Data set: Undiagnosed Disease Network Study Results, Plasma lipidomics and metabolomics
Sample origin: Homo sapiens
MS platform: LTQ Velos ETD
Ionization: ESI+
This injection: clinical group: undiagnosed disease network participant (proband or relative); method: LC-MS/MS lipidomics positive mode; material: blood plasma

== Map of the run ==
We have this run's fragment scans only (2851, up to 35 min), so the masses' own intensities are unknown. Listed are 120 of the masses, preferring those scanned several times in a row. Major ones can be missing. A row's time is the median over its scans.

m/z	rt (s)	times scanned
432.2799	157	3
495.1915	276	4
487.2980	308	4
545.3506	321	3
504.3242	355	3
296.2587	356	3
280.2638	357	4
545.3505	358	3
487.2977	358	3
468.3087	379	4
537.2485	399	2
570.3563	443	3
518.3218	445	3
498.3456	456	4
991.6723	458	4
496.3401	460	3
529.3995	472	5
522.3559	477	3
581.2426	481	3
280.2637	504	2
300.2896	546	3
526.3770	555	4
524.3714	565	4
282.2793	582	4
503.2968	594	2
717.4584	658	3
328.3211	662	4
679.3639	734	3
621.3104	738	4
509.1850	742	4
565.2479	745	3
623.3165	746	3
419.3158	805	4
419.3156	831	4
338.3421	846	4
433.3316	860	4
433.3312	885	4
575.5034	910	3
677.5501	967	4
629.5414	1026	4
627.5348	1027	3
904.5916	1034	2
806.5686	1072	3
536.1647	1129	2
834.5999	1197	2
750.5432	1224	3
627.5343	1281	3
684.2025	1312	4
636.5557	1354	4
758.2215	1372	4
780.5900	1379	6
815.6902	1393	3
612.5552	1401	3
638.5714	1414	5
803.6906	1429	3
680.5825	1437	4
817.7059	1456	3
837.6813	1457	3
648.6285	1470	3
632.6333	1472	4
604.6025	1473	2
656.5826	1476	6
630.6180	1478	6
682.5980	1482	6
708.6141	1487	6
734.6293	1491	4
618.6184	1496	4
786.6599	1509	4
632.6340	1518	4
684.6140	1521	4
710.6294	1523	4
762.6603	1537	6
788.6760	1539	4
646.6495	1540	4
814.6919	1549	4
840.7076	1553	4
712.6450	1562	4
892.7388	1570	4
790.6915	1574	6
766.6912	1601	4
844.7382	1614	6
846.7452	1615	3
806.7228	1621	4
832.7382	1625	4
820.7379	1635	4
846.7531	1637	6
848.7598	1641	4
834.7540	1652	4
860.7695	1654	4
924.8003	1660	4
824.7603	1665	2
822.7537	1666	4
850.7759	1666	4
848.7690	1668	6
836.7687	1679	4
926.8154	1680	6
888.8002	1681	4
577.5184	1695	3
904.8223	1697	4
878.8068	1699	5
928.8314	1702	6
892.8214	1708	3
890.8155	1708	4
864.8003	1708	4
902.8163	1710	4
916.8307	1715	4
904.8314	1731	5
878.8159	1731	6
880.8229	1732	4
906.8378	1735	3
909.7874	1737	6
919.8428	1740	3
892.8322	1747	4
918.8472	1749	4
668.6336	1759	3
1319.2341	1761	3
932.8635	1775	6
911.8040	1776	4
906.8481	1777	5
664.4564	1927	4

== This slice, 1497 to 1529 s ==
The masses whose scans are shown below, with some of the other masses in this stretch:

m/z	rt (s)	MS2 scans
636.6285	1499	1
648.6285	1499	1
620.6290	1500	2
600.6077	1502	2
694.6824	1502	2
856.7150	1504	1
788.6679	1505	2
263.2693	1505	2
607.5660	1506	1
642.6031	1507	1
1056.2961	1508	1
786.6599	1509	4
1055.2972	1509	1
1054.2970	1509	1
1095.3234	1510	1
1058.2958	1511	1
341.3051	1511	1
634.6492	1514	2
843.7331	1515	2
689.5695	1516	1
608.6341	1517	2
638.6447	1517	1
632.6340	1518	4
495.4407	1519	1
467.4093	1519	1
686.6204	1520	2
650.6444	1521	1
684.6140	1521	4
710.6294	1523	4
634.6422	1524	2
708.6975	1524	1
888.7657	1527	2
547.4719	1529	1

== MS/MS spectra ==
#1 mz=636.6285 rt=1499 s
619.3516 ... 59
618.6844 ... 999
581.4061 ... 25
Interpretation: Best ion formula, uncertain: C41H82NO3+. Some main peaks are unassigned, so the spectrum may be mixed.

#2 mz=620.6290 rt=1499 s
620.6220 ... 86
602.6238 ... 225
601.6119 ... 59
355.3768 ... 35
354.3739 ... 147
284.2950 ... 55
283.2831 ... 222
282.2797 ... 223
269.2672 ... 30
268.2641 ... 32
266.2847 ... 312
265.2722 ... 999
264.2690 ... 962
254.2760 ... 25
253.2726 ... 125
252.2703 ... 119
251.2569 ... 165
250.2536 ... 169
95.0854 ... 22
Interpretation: Reads as inorganic or metal-containing ion. A better scan would help confirm this.

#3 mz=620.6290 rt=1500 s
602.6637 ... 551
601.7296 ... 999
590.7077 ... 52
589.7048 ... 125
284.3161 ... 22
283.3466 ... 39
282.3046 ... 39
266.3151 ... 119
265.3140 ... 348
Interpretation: Reads as inorganic or metal-containing ion.

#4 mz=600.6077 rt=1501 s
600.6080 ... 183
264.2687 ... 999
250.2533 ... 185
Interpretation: Best ion formula, uncertain: C41H78NO+. Another ion of the same compound would help confirm this.
Peak assignments: 600.6080 = precursor; 264.2687 = C18H34N+; 250.2533 = C17H32N+

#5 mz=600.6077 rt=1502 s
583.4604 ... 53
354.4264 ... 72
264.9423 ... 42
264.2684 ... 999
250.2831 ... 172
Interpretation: Likely the lipid Cer 41:1;O2 (C41H81NO3, [M+H-2H2O]+). A better scan would help confirm this.
Peak assignments: 264.2684 = C18H34N+

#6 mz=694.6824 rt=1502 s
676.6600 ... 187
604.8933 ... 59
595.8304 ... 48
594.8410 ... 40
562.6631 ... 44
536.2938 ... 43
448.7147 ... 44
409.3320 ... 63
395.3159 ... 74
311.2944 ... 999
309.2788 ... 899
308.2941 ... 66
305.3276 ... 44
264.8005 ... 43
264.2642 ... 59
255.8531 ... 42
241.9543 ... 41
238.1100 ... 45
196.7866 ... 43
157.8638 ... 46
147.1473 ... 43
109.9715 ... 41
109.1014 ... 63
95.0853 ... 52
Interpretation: Small ions: 109.1014 C8H13+, 95.0853 C7H11+. Formula candidates: C43H88N3O3+, score 0.23.

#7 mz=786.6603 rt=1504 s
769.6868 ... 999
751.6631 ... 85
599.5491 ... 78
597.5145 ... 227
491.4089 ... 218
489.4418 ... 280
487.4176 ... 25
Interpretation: Composition C49H88NO6+; not identified further. A better scan would help confirm this. Some main peaks are unassigned, so the spectrum may be mixed.

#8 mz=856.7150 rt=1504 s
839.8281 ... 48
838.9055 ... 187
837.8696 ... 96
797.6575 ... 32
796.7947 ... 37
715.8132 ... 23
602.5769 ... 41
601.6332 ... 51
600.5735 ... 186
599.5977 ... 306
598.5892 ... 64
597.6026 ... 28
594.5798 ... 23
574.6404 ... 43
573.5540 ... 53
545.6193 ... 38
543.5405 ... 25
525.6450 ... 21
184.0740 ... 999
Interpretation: Level 3: PC O-42:2 | C50H98NO7P | [M+H]+.
Peak assignments: 600.5735 = C40H74NO2+; 599.5977 = C38H79O4+; 184.0740 = C5H15NO4P+

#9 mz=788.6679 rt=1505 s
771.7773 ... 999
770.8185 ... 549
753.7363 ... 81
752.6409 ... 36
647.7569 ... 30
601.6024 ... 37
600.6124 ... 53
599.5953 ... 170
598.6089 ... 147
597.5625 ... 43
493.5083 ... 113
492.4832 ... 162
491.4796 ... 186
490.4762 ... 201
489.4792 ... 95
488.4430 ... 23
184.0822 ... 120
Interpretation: Best ion formula, uncertain: C49H88NO6+. What was isolated is the M+2 isotope of that ion.

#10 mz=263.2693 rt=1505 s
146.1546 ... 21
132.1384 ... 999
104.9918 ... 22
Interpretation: Best ion formula, uncertain: C14H35N2O2+.
Peak assignments: 132.1384 = C7H18NO+

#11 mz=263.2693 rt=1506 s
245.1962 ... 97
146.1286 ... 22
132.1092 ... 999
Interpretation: Best ion formula, uncertain: C14H35N2O2+. A better scan would help confirm this. Some main peaks are unassigned, so the spectrum may be mixed.

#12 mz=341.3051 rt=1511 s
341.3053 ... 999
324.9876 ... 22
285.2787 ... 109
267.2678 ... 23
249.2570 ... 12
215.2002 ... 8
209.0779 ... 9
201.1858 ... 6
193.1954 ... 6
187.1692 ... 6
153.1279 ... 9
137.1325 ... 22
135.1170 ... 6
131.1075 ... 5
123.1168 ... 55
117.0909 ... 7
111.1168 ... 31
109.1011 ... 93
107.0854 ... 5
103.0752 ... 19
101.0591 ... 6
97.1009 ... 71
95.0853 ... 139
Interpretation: Composition C21H41O3+; not identified further. Class: Glycerolipids.
Peak assignments: 341.3053 = precursor; 285.2787 = C18H37O2+; 267.2678 = C18H35O+; 249.2570 = C18H33+; 215.2002 = C13H27O2+; 201.1858 = C12H25O2+; 193.1954 = C14H25+; 187.1692 = C11H23O2+; 153.1279 = C10H17O+; 137.1325 = C10H17+; 135.1170 = C10H15+; 123.1168 = C9H15+; 117.0909 = C6H13O2+; 111.1168 = C8H15+; 109.1011 = C8H13+; 103.0752 = C5H11O2+; 101.0591 = C5H9O2+; 97.1009 = C7H13+; 95.0853 = C7H11+

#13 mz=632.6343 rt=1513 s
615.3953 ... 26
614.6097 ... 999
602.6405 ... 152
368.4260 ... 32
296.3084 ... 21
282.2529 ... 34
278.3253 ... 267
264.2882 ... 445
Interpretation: Composition C42H82NO2+; not identified further. A better scan would help confirm this. Some main peaks are unassigned, so the spectrum may be mixed.

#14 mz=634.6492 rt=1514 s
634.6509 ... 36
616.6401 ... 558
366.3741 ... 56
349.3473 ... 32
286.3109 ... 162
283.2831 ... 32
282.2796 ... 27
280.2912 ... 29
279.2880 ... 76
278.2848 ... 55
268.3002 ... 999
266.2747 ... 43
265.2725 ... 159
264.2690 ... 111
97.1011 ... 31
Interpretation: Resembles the [M+H-H2O]+ spectrum of Cer 42:2;O2 (m/z 630.6184); the precursor differs by +H4. Ion formula C42H84NO2+. Reads as four more hydrogens. The link is tentative.
Peak assignments: 634.6509 = precursor; 616.6401 = C42H82NO+; 286.3109 = C18H40NO+; 282.2796 = C18H36NO+; 268.3002 = C18H38N+; 264.2690 = C18H34N+

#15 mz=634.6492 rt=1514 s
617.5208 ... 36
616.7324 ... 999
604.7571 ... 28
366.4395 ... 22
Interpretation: Best ion formula, uncertain: C42H84NO2+. Some main peaks are unassigned, so the spectrum may be mixed.

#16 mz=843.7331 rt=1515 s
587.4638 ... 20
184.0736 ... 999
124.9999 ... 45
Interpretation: Level 3: SM 44:1;O2 | C49H99N2O6P | [M+H]+.
Peak assignments: 184.0736 = C5H15NO4P+; 124.9999 = C2H6O4P+

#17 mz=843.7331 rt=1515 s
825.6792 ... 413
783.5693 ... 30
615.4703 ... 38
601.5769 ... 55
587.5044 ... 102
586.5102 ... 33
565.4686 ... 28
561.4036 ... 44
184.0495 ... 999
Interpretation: Likely the lipid SM 44:1;O2 (C49H99N2O6P, [M+H]+). A better scan would help confirm this.
Peak assignments: 561.4036 = C29H58N2O6P+

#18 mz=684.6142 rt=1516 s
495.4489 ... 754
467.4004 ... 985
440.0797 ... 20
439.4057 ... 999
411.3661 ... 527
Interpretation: Composition C41H82NO6+; not identified further. A better scan would help confirm this.

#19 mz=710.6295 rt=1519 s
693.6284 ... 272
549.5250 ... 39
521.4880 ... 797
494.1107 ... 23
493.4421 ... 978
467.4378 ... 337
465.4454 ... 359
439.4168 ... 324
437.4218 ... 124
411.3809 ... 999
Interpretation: Composition C43H84NO6+; not identified further. A better scan would help confirm this.

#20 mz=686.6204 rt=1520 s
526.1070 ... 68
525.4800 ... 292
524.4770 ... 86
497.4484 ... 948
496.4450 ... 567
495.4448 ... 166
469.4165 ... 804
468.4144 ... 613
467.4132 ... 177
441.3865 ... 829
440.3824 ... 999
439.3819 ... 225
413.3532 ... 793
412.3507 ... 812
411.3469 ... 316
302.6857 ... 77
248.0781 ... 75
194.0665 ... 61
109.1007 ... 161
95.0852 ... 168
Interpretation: Best ion formula, uncertain: C41H82NO6+. What was isolated is the M+2 isotope of that ion.

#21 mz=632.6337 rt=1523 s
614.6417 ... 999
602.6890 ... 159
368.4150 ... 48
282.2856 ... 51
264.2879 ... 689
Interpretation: Best ion formula, uncertain: C42H82NO2+. A better scan would help confirm this. Some main peaks are unassigned, so the spectrum may be mixed.

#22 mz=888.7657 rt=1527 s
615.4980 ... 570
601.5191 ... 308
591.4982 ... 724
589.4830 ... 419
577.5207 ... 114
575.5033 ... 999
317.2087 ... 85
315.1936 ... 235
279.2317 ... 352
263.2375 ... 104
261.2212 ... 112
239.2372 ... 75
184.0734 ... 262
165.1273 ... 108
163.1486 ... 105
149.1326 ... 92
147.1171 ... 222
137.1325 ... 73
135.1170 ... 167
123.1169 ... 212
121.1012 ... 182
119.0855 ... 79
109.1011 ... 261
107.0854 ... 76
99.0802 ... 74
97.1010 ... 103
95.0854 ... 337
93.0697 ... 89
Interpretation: Best ion formula, uncertain: C55H102NO7+.
Peak assignments: 615.4980 = C39H67O5+; 601.5191 = C39H69O4+; 591.4982 = C37H67O5+; 589.4830 = C37H65O5+; 577.5207 = C37H69O4+; 575.5033 = C37H67O4+; 279.2317 = C18H31O2+; 263.2375 = C18H31O+; 261.2212 = C18H29O+; 239.2372 = C16H31O+; 165.1273 = C11H17O+; 163.1486 = C12H19+; 149.1326 = C11H17+; 147.1171 = C11H15+; 137.1325 = C10H17+; 135.1170 = C10H15+; 123.1169 = C9H15+; 121.1012 = C9H13+; 119.0855 = C9H11+; 109.1011 = C8H13+; 107.0854 = C8H11+; 99.0802 = C6H11O+; 97.1010 = C7H13+; 95.0854 = C7H11+; 93.0697 = C7H9+

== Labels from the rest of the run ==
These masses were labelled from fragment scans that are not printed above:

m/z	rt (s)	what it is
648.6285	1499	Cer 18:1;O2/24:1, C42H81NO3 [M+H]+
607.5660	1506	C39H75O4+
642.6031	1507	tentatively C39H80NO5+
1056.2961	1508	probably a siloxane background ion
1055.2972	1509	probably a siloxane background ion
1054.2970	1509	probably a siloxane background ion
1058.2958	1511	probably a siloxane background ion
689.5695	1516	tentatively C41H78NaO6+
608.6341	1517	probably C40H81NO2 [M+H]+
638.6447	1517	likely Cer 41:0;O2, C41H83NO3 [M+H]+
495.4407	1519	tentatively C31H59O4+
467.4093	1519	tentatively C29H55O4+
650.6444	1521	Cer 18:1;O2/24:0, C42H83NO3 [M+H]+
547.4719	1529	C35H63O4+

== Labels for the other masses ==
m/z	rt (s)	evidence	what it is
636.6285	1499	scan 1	tentatively C41H82NO3+ (the spectrum may be mixed)
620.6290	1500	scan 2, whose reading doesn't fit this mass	unlabelled
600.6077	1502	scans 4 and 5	likely Cer 41:1;O2, C41H81NO3 [M+H-2H2O]+
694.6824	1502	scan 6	unlabelled
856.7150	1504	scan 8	PC O-42:2, C50H98NO7P [M+H]+
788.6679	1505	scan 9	perhaps an isotope peak of C49H88NO6+
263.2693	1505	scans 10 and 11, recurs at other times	tentatively C14H35N2O2+ (perhaps background, or a peak's tail)
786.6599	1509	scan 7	probably C49H88NO6+ (the spectrum may be mixed)
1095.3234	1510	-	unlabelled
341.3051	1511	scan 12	C21H41O3+
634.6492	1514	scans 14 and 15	C42H84NO2+
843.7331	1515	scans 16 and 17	SM 44:1;O2, C49H99N2O6P [M+H]+
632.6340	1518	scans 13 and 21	probably C42H82NO2+ (the spectrum may be mixed)
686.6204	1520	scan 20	perhaps an isotope peak of C41H82NO6+
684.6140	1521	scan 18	probably C41H82NO6+
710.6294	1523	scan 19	probably C43H84NO6+
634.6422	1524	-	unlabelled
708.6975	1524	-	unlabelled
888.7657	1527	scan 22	tentatively C55H102NO7+